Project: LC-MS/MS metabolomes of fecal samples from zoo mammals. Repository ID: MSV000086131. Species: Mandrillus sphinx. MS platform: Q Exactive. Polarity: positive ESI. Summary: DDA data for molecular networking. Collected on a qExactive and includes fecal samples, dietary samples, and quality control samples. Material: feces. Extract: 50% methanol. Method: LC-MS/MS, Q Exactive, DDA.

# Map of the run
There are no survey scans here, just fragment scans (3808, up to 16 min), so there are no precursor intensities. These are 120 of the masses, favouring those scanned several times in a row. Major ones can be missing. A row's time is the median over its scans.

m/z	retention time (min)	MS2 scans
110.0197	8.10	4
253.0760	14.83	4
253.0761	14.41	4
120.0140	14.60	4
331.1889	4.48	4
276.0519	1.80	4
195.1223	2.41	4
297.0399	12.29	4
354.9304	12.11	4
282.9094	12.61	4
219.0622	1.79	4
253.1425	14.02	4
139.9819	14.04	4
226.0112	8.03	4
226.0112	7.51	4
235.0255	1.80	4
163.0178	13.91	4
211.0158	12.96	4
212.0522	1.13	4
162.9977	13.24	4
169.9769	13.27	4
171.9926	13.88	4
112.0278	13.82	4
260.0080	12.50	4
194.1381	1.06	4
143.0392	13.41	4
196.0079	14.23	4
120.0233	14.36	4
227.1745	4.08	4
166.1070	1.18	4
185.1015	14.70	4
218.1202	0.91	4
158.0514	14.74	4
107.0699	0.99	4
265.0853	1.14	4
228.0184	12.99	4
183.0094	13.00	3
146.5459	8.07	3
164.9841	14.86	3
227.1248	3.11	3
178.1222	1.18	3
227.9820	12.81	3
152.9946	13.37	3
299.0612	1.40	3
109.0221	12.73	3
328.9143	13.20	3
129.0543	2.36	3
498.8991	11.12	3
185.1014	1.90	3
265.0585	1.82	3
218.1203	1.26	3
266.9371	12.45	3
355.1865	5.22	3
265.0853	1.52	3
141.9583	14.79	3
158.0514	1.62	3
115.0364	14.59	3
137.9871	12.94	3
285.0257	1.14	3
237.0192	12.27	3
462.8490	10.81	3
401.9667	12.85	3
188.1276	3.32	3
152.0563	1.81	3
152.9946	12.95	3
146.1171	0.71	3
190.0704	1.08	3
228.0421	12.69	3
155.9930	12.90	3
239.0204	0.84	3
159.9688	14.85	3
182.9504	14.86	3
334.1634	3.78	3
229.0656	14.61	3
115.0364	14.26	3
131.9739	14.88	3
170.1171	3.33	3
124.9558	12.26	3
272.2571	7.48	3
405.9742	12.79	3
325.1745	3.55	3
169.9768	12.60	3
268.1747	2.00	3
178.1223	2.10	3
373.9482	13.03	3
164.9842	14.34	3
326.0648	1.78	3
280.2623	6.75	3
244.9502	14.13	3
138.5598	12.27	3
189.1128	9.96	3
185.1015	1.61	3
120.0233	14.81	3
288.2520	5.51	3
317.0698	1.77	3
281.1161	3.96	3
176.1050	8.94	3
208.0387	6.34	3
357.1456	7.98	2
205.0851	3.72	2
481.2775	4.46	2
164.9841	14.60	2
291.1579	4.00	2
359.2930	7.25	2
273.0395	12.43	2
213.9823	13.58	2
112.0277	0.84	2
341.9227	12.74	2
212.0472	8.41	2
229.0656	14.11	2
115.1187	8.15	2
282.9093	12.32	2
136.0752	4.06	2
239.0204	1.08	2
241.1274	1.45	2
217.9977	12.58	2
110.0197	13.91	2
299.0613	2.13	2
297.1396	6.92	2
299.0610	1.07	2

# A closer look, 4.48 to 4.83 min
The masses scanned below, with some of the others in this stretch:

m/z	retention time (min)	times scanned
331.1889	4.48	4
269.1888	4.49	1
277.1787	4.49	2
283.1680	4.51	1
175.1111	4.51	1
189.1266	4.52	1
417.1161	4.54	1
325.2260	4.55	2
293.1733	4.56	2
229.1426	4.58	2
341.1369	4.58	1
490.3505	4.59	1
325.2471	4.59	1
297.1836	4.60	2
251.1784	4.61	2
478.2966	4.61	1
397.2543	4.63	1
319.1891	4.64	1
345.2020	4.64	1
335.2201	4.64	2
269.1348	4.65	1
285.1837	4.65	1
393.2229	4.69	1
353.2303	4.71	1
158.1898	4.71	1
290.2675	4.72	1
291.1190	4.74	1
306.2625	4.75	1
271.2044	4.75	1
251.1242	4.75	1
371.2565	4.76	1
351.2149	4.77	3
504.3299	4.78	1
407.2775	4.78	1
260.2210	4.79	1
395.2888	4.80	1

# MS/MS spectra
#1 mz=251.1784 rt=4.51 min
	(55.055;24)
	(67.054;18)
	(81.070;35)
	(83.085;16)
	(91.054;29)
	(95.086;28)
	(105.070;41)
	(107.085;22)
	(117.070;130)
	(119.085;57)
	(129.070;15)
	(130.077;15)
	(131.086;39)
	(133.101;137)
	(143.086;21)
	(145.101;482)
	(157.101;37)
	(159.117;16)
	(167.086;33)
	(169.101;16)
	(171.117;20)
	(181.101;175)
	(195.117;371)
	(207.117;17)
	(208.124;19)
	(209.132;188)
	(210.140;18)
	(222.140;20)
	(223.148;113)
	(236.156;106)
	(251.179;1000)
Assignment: Composition C19H23+; not identified further. Estimated probability 0.99.
Peak formulas, by exact mass:
  251.179 = C19H23+ (precursor)
  236.156 = C18H20+•
  223.148 = C17H19+ (loss of C2H4)
  209.132 = C16H17+ (loss of C3H6)
  195.117 = C15H15+ (loss of C4H8)
  181.101 = C14H13+ (loss of C5H10)
  171.117 = C13H15+ (loss of C6H8)
  167.086 = C13H11+ (loss of C6H12)
  157.101 = C12H13+ (loss of C7H10)
  145.101 = C11H13+ (loss of C8H10)
  143.086 = C11H11+ (loss of C8H12)
  133.101 = C10H13+ (loss of C9H10)
  131.086 = C10H11+ (loss of C9H12)
  119.085 = C9H11+ (loss of C10H12)
  117.070 = C9H9+ (loss of C10H14)
  107.085 = C8H11+ (loss of C11H12)
  105.070 = C8H9+ (loss of C11H14)
  95.086 = C7H11+ (loss of C12H12)
  91.054 = C7H7+ (loss of C12H16)
  81.070 = C6H9+ (loss of C13H14)
  55.055 = C4H7+ (loss of C15H16)

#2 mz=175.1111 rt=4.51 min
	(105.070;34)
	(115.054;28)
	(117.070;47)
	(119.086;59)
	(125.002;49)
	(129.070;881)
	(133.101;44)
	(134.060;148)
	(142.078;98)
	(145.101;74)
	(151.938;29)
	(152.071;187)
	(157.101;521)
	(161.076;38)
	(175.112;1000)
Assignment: Composition C12H15O+; not identified further. Estimated probability 1.00.
Peak formulas, by exact mass:
  175.112 = C12H15O+ (precursor)
  157.101 = C12H13+ (loss of H2O)
  145.101 = C11H13+ (loss of CH2O)
  142.078 = C11H10+•
  133.101 = C10H13+ (loss of C2H2O)
  129.070 = C10H9+ (loss of C2H6O)
  119.086 = C9H11+ (loss of C3H4O)
  117.070 = C9H9+ (loss of C3H6O)

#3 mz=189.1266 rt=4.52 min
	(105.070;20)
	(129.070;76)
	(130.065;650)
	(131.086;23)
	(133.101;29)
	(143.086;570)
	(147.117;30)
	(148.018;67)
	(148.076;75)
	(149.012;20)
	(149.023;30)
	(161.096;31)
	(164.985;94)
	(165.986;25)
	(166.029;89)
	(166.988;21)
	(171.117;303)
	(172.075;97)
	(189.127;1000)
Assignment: Likely formula C13H16O ([M+H]+, ion C13H17O+).

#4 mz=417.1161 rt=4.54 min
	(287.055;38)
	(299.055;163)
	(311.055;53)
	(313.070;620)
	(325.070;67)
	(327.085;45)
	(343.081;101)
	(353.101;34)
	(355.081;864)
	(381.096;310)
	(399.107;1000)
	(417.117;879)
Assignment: Composition C21H21O9+; not identified further. Estimated probability 1.00. Likely class: Flavonoids.
Peak formulas, by exact mass:
  417.117 = C21H21O9+ (precursor)
  399.107 = C21H19O8+ (loss of H2O)
  381.096 = C21H17O7+ (loss of 2 H2O)
  355.081 = C19H15O7+ (loss of C2H6O2)
  343.081 = C18H15O7+ (loss of C3H6O2)
  327.085 = C18H15O6+ (loss of C3H6O3)
  325.070 = C18H13O6+ (loss of C3H8O3)
  313.070 = C17H13O6+ (loss of C4H8O3)
  311.055 = C17H11O6+ (loss of C4H10O3)
  299.055 = C16H11O6+ (loss of C5H10O3)

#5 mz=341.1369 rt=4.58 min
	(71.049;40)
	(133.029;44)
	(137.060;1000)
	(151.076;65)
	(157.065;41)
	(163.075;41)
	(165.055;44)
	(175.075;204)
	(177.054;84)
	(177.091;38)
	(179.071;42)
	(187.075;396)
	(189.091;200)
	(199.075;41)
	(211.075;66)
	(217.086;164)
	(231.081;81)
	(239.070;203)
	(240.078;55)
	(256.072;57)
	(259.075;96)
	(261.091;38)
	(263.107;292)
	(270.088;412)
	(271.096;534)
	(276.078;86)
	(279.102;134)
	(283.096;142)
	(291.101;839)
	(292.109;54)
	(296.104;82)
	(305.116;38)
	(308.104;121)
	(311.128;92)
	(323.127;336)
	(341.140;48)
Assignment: Composition C20H21O5+; not identified further. Estimated probability 1.00. Likely class: Furanoid lignans.
Peak formulas, by exact mass:
  341.140 = C20H21O5+ (precursor)
  323.127 = C20H19O4+ (loss of H2O)
  311.128 = C19H19O4+ (loss of CH2O)
  308.104 = C19H16O4+•
  291.101 = C19H15O3+
  283.096 = C17H15O4+ (loss of C3H6O)
  279.102 = C18H15O3+ (loss of C2H6O2)
  271.096 = C16H15O4+ (loss of C4H6O)
  270.088 = C16H14O4+•
  263.107 = C18H15O2+ (loss of C2H6O3)
  259.075 = C18H11O2+
  239.070 = C15H11O3+ (loss of C5H10O2)
  231.081 = C17H11O+
  217.086 = C13H13O3+ (loss of C7H8O2)
  211.075 = C14H11O2+ (loss of C6H10O3)
  199.075 = C13H11O2+ (loss of C7H10O3)
  189.091 = C12H13O2+ (loss of C8H8O3)
  187.075 = C12H11O2+ (loss of C8H10O3)
  179.071 = C10H11O3+ (loss of C10H10O2)
  177.054 = C10H9O3+ (loss of C10H12O2)
  175.075 = C11H11O2+ (loss of C9H10O3)
  165.055 = C9H9O3+ (loss of C11H12O2)
  163.075 = C10H11O2+ (loss of C10H10O3)
  157.065 = C11H9O+ (loss of C9H12O4)
  151.076 = C9H11O2+ (loss of C11H10O3)
  137.060 = C8H9O2+
  133.029 = C8H5O2+

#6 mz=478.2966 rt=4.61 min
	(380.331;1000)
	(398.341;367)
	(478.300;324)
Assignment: Composition C27H44NO4S+; not identified further. Estimated probability 0.95. Likely class: Steroids and steroid derivatives.
Peak formulas, by exact mass:
  478.300 = C27H44NO4S+ (precursor)
  398.341 = C27H44NO+ (loss of SO3)
  380.331 = C27H42N+ (loss of H2O4S)

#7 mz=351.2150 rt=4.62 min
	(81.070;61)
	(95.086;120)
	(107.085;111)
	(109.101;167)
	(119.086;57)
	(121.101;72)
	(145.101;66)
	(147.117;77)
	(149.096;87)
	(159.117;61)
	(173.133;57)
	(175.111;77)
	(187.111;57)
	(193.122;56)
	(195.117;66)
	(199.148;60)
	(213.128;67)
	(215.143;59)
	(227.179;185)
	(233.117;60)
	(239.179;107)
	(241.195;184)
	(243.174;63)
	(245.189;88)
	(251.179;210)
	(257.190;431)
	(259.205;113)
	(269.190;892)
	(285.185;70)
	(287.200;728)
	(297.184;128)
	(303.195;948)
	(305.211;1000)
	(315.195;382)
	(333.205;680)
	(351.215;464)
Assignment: Composition C20H31O5+; not identified further. Estimated probability 1.00. Likely class: Prenol lipids.
Peak formulas, by exact mass:
  351.215 = C20H31O5+ (precursor)
  333.205 = C20H29O4+ (loss of H2O)
  315.195 = C20H27O3+ (loss of 2 H2O)
  305.211 = C19H29O3+ (loss of CH2O2)
  303.195 = C19H27O3+ (loss of CH4O2)
  297.184 = C20H25O2+ (loss of 3 H2O)
  287.200 = C19H27O2+ (loss of CH2O2 + H2O)
  285.185 = C19H25O2+
  269.190 = C19H25O+
  259.205 = C18H27O+ (loss of C2H4O4)
  257.190 = C18H25O+ (loss of C2H6O4)
  251.179 = C19H23+
  245.189 = C17H25O+ (loss of C3H6O4)
  243.174 = C17H23O+ (loss of C3H8O4)
  241.195 = C18H25+ (loss of C2H6O5)
  239.179 = C18H23+
  233.117 = C14H17O3+ (loss of C6H14O2)
  227.179 = C17H23+ (loss of C3H8O5)
  215.143 = C15H19O+ (loss of C5H12O4)
  199.148 = C15H19+ (loss of C5H12O5)
  193.122 = C12H17O2+ (loss of C8H14O3)
  187.111 = C13H15O+ (loss of C7H16O4)
  175.111 = C12H15O+ (loss of C8H16O4)
  173.133 = C13H17+ (loss of C7H14O5)
  159.117 = C12H15+ (loss of C8H16O5)
  149.096 = C10H13O+
  147.117 = C11H15+
  145.101 = C11H13+
  121.101 = C9H13+
  119.086 = C9H11+
  109.101 = C8H13+
  107.085 = C8H11+
  95.086 = C7H11+
  81.070 = C6H9+

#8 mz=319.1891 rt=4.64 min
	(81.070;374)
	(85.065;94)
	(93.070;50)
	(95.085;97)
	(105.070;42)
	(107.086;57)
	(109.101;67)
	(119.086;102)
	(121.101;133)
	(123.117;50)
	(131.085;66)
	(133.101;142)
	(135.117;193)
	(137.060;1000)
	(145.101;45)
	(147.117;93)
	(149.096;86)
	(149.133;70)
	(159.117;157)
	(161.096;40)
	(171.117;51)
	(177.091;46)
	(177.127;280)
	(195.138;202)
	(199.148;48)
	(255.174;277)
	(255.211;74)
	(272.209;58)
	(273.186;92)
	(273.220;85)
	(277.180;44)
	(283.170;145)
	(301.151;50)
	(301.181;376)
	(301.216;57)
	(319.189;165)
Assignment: Composition C19H27O4+; not identified further. Estimated probability 0.99.
Peak formulas, by exact mass:
  319.189 = C19H27O4+ (precursor)
  283.170 = C19H23O2+ (loss of 2 H2O)
  277.180 = C17H25O3+ (loss of C2H2O)
  255.174 = C18H23O+ (loss of CH2O2 + H2O)
  199.148 = C15H19+ (loss of C4H8O4)
  195.138 = C12H19O2+ (loss of C7H8O2)
  177.127 = C12H17O+ (loss of C7H10O3)
  177.091 = C11H13O2+ (loss of C8H14O2)
  171.117 = C13H15+ (loss of C6H12O4)
  161.096 = C11H13O+ (loss of C8H14O3)
  159.117 = C12H15+ (loss of C7H12O4)
  149.133 = C11H17+ (loss of C8H10O4)
  149.096 = C10H13O+ (loss of C9H14O3)
  147.117 = C11H15+ (loss of C8H12O4)
  145.101 = C11H13+ (loss of C8H14O4)
  137.060 = C8H9O2+ (loss of C11H18O2)
  135.117 = C10H15+ (loss of C9H12O4)
  133.101 = C10H13+ (loss of C9H14O4)
  131.085 = C10H11+ (loss of C9H16O4)
  123.117 = C9H15+ (loss of C10H12O4)
  121.101 = C9H13+ (loss of C10H14O4)
  119.086 = C9H11+
  109.101 = C8H13+
  107.086 = C8H11+
  105.070 = C8H9+
  95.085 = C7H11+
  93.070 = C7H9+
  85.065 = C5H9O+
  81.070 = C6H9+
Possible structures (probability):
  3,4,17-trihydroxy-9,10-seconandrost-1,3,5(10)-triene-9-one, Cc1ccc(O)c(O)c1CCC1C(=O)CCC2(C)C(O)CCC12 as [M+H]+ 0.09
  Grifolin B, CC(=CCc1c(O)cc(C)cc1O)CCC=C(C)CCC(=O)O as [M+H]+ 0.06
  Peniginsengin C, CC(=CCC1C(=O)C=C(C)C(O)C1O)CCC=C(C)CCC(=O)O as [M+H-H2O]+ 0.05
  something else 0.80

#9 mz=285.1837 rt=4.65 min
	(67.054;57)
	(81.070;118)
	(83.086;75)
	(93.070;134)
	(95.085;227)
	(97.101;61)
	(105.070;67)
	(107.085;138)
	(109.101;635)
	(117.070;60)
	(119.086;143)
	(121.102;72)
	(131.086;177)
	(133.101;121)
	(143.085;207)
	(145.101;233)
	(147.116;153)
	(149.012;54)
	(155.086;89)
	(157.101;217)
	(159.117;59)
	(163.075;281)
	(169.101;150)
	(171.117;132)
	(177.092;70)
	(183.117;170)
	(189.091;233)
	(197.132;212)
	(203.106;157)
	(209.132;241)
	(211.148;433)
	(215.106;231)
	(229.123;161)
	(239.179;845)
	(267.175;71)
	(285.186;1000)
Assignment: Composition C19H25O2+; not identified further. Estimated probability 1.00.
Peak formulas, by exact mass:
  285.186 = C19H25O2+ (precursor)
  267.175 = C19H23O+ (loss of H2O)
  239.179 = C18H23+ (loss of CH2O2)
  229.123 = C15H17O2+ (loss of C4H8)
  215.106 = C14H15O2+ (loss of C5H10)
  211.148 = C16H19+ (loss of C3H6O2)
  209.132 = C16H17+ (loss of C3H8O2)
  203.106 = C13H15O2+ (loss of C6H10)
  197.132 = C15H17+ (loss of C4H8O2)
  189.091 = C12H13O2+ (loss of C7H12)
  183.117 = C14H15+ (loss of C5H10O2)
  177.092 = C11H13O2+ (loss of C8H12)
  171.117 = C13H15+ (loss of C6H10O2)
  169.101 = C13H13+ (loss of C6H12O2)
  163.075 = C10H11O2+ (loss of C9H14)
  159.117 = C12H15+ (loss of C7H10O2)
  157.101 = C12H13+ (loss of C7H12O2)
  155.086 = C12H11+ (loss of C7H14O2)
  147.116 = C11H15+ (loss of C8H10O2)
  145.101 = C11H13+ (loss of C8H12O2)
  143.085 = C11H11+ (loss of C8H14O2)
  133.101 = C10H13+ (loss of C9H12O2)
  131.086 = C10H11+ (loss of C9H14O2)
  121.102 = C9H13+ (loss of C10H12O2)
  119.086 = C9H11+ (loss of C10H14O2)
  117.070 = C9H9+ (loss of C10H16O2)
  109.101 = C8H13+ (loss of C11H12O2)
  107.085 = C8H11+ (loss of C11H14O2)
  105.070 = C8H9+ (loss of C11H16O2)
  97.101 = C7H13+ (loss of C12H12O2)
  95.085 = C7H11+ (loss of C12H14O2)
  93.070 = C7H9+ (loss of C12H16O2)
  83.086 = C6H11+
  81.070 = C6H9+
  67.054 = C5H7+

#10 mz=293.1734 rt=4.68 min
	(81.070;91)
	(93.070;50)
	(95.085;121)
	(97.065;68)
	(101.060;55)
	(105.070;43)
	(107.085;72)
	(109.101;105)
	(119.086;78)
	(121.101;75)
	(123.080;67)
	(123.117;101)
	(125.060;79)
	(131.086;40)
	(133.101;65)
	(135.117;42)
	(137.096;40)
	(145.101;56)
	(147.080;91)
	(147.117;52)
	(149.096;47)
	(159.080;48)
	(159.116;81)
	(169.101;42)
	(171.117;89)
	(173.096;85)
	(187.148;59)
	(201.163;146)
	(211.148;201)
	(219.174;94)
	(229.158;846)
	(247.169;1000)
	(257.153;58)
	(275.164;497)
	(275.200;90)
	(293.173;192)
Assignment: Likely formula C17H24O4 ([M+H]+, ion C17H25O4+). Estimated probability 0.95.
Peak formulas, by exact mass:
  293.173 = C17H25O4+ (precursor)
  275.164 = C17H23O3+ (loss of H2O)
  257.153 = C17H21O2+ (loss of 2 H2O)
  247.169 = C16H23O2+ (loss of CH2O2)
  229.158 = C16H21O+ (loss of CH2O2 + H2O)
  219.174 = C15H23O+ (loss of C2H2O3)
  211.148 = C16H19+
  201.163 = C15H21+ (loss of C2H4O4)
  187.148 = C14H19+ (loss of C3H6O4)
  173.096 = C12H13O+ (loss of C5H12O3)
  171.117 = C13H15+ (loss of C4H10O4)
  159.116 = C12H15+ (loss of C5H10O4)
  159.080 = C11H11O+ (loss of C6H14O3)
  149.096 = C10H13O+ (loss of C7H12O3)
  147.117 = C11H15+ (loss of C6H10O4)
  147.080 = C10H11O+ (loss of C7H14O3)
  145.101 = C11H13+ (loss of C6H12O4)
  137.096 = C9H13O+ (loss of C8H12O3)
  135.117 = C10H15+ (loss of C7H10O4)
  133.101 = C10H13+ (loss of C7H12O4)
  131.086 = C10H11+ (loss of C7H14O4)
  125.060 = C7H9O2+ (loss of C10H16O2)
  123.117 = C9H15+ (loss of C8H10O4)
  123.080 = C8H11O+ (loss of C9H14O3)
  121.101 = C9H13+ (loss of C8H12O4)
  119.086 = C9H11+ (loss of C8H14O4)
  109.101 = C8H13+ (loss of C9H12O4)
  107.085 = C8H11+ (loss of C9H14O4)
  105.070 = C8H9+ (loss of C9H16O4)
  101.060 = C5H9O2+ (loss of C12H16O2)
  97.065 = C6H9O+ (loss of C11H16O3)
  95.085 = C7H11+ (loss of C10H14O4)
  93.070 = C7H9+
  81.070 = C6H9+
Possible structures for C17H24O4 [M+H]+ (probability):
  Aquilarabietic acid K, CC1(C(=O)O)CCCC2(C)C3CCC(=O)CC3C(=O)CC12 0.40
  CC1(C(=O)O)CCCC2(C)C1CCC13OC1C(=O)CCC23 0.06
  CC1(C(=O)O)CCCC2(C)C1CCC1=CC(=O)CCC12O 0.05
  something else 0.49

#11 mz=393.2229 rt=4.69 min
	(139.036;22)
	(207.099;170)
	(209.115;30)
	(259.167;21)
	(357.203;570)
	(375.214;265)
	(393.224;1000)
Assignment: Likely formula C20H34O6 ([M+Na]+, ion C20H34NaO6+). Estimated probability 0.99. Likely class: Fatty Acyls.
Peak formulas, by exact mass:
  393.224 = C20H34NaO6+ (precursor)
  375.214 = C20H32NaO5+ (loss of H2O)
  209.115 = C10H18NaO3+ (loss of C10H16O3)
  207.099 = C10H16NaO3+ (loss of C10H18O3)

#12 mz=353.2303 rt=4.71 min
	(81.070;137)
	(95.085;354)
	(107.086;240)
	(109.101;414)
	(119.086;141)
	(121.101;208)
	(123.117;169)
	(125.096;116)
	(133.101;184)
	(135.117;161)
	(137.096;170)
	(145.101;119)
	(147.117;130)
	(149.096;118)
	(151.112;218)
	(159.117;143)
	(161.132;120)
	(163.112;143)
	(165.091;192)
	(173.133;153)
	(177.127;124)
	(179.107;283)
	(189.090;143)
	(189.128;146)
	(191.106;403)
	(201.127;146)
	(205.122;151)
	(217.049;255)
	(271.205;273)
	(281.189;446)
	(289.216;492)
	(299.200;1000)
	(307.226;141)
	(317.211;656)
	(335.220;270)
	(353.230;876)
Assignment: Composition C20H33O5+; not identified further. Estimated probability 0.99.
Peak formulas, by exact mass:
  353.230 = C20H33O5+ (precursor)
  317.211 = C20H29O3+ (loss of 2 H2O)
  307.226 = C19H31O3+ (loss of CH2O2)
  299.200 = C20H27O2+ (loss of 3 H2O)
  289.216 = C19H29O2+ (loss of CH2O2 + H2O)
  281.189 = C20H25O+
  271.205 = C19H27O+
  205.122 = C13H17O2+ (loss of C7H16O3)
  191.106 = C12H15O2+ (loss of C8H18O3)
  189.128 = C13H17O+ (loss of C7H16O4)
  189.090 = C12H13O2+
  179.107 = C11H15O2+ (loss of C9H18O3)
  177.127 = C12H17O+ (loss of C8H16O4)
  173.133 = C13H17+ (loss of C7H16O5)
  165.091 = C10H13O2+ (loss of C10H20O3)
  163.112 = C11H15O+ (loss of C9H18O4)
  161.132 = C12H17+ (loss of C8H16O5)
  159.117 = C12H15+ (loss of C8H18O5)
  151.112 = C10H15O+
  149.096 = C10H13O+
  147.117 = C11H15+
  145.101 = C11H13+
  137.096 = C9H13O+
  135.117 = C10H15+
  133.101 = C10H13+
  125.096 = C8H13O+
  123.117 = C9H15+
  121.101 = C9H13+
  119.086 = C9H11+
  109.101 = C8H13+
  107.086 = C8H11+
  95.085 = C7H11+
  81.070 = C6H9+

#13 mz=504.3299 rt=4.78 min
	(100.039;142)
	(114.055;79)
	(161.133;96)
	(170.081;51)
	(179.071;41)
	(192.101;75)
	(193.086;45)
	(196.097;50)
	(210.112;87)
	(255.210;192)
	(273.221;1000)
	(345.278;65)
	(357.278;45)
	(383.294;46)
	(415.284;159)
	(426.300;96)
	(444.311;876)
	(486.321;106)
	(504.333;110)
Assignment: Composition C29H46NO6+; not identified further. Estimated probability 1.00. Likely class: Steroids and steroid derivatives.
Peak formulas, by exact mass:
  504.333 = C29H46NO6+ (precursor)
  486.321 = C29H44NO5+ (loss of H2O)
  444.311 = C27H42NO4+ (loss of C2H4O2)
  426.300 = C27H40NO3+ (loss of C2H6O3)
  415.284 = C26H39O4+ (loss of C3H7NO2)
  383.294 = C26H39O2+ (loss of C3H7NO4)
  357.278 = C24H37O2+ (loss of C5H9NO4)
  345.278 = C23H37O2+ (loss of C6H9NO4)
  273.221 = C19H29O+
  255.210 = C19H27+
  210.112 = C11H16NO3+
  196.097 = C10H14NO3+
  193.086 = C11H13O3+
  192.101 = C11H14NO2+
  179.071 = C10H11O3+
  170.081 = C8H12NO3+
  161.133 = C12H17+
  114.055 = C5H8NO2+
  100.039 = C4H6NO2+

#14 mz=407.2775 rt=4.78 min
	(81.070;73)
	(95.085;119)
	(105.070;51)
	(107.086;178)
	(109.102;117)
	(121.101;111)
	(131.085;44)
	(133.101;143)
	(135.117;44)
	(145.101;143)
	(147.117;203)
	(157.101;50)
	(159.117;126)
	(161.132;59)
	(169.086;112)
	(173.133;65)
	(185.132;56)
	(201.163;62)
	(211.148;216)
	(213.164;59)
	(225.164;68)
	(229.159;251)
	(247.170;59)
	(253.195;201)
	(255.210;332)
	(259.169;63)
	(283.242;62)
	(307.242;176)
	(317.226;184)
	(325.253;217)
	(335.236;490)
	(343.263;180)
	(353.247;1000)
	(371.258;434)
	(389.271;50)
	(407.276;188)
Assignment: Likely formula C24H38O5 ([M+H]+, ion C24H39O5+). Estimated probability 0.76. Likely class: Steroids and steroid derivatives.
Peak formulas, by exact mass:
  407.276 = C24H39O5+ (precursor)
  371.258 = C24H35O3+ (loss of 2 H2O)
  353.247 = C24H33O2+ (loss of 3 H2O)
  343.263 = C23H35O2+ (loss of CH2O2 + H2O)
  335.236 = C24H31O+
  325.253 = C23H33O+
  317.226 = C24H29+
  307.242 = C23H31+
  283.242 = C21H31+ (loss of C3H8O5)
  259.169 = C17H23O2+ (loss of C7H16O3)
  255.210 = C19H27+ (loss of C5H12O5)
  229.159 = C16H21O+ (loss of C8H18O4)
  213.164 = C16H21+ (loss of C8H18O5)
  211.148 = C16H19+
  201.163 = C15H21+
  185.132 = C14H17+
  173.133 = C13H17+
  169.086 = C9H13O3+
  161.132 = C12H17+
  159.117 = C12H15+
  157.101 = C12H13+
  147.117 = C11H15+
  145.101 = C11H13+
  135.117 = C10H15+
  133.101 = C10H13+
  131.085 = C10H11+
  121.101 = C9H13+
  109.102 = C8H13+
  107.086 = C8H11+
  105.070 = C8H9+
  95.085 = C7H11+
  81.070 = C6H9+

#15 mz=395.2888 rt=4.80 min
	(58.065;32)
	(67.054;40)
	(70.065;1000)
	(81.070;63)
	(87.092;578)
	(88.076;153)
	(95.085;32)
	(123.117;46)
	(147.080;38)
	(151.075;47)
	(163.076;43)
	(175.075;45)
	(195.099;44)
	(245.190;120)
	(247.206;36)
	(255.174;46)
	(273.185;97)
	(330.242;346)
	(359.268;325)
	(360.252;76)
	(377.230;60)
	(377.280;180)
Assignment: Likely formula C22H38N2O4 ([M+H]+, ion C22H39N2O4+). Estimated probability 0.84.
Peak formulas, by exact mass:
  377.280 = C22H37N2O3+ (loss of H2O)
  360.252 = C22H34NO3+ (loss of H2O + NH3)
  359.268 = C22H35N2O2+ (loss of 2 H2O)
  330.242 = C21H32NO2+
  245.190 = C17H25O+ (loss of C5H14N2O3)
  175.075 = C11H11O2+
  163.076 = C10H11O2+
  151.075 = C9H11O2+
  123.117 = C9H15+
  88.076 = C4H10NO+
  87.092 = C4H11N2+
  81.070 = C6H9+
  70.065 = C4H8N+
  67.054 = C5H7+

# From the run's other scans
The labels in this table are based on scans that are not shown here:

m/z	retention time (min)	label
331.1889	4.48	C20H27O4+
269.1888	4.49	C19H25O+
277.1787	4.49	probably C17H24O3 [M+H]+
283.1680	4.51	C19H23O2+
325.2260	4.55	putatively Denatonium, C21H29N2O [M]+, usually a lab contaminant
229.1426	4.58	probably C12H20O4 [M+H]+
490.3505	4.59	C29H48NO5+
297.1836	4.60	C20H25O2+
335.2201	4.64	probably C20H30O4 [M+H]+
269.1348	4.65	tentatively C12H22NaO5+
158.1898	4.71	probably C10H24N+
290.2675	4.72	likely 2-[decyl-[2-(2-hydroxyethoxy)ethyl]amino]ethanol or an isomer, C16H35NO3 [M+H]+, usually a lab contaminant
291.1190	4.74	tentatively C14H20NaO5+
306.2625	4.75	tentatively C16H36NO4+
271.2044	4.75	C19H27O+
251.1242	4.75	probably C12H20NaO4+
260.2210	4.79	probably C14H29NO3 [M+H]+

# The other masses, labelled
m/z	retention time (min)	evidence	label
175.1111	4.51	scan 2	C12H15O+
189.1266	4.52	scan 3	probably C13H16O [M+H]+
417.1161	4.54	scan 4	C21H21O9+
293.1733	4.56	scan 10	probably C17H24O4 [M+H]+
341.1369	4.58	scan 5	C20H21O5+
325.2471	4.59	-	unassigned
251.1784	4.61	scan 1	C19H23+
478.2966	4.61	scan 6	C27H44NO4S+
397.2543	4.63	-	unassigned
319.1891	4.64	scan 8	C19H27O4+
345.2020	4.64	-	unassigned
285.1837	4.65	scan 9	C19H25O2+
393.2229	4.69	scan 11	probably C20H34O6 [M+Na]+
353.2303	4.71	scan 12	C20H33O5+
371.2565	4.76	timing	probably [M+H-2H2O]+ of the molecule that gives 407.2775 (C24H38O5)
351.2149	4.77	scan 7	C20H31O5+
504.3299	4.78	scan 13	C29H46NO6+
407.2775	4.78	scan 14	probably C24H38O5 [M+H]+
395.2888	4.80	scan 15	probably C22H38N2O4 [M+H]+

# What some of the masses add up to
- At 4.78 min, 2 masses probably come from one molecule, C24H38O5: 407.2775 [M+H]+ and 371.2565 [M+H-2H2O]+.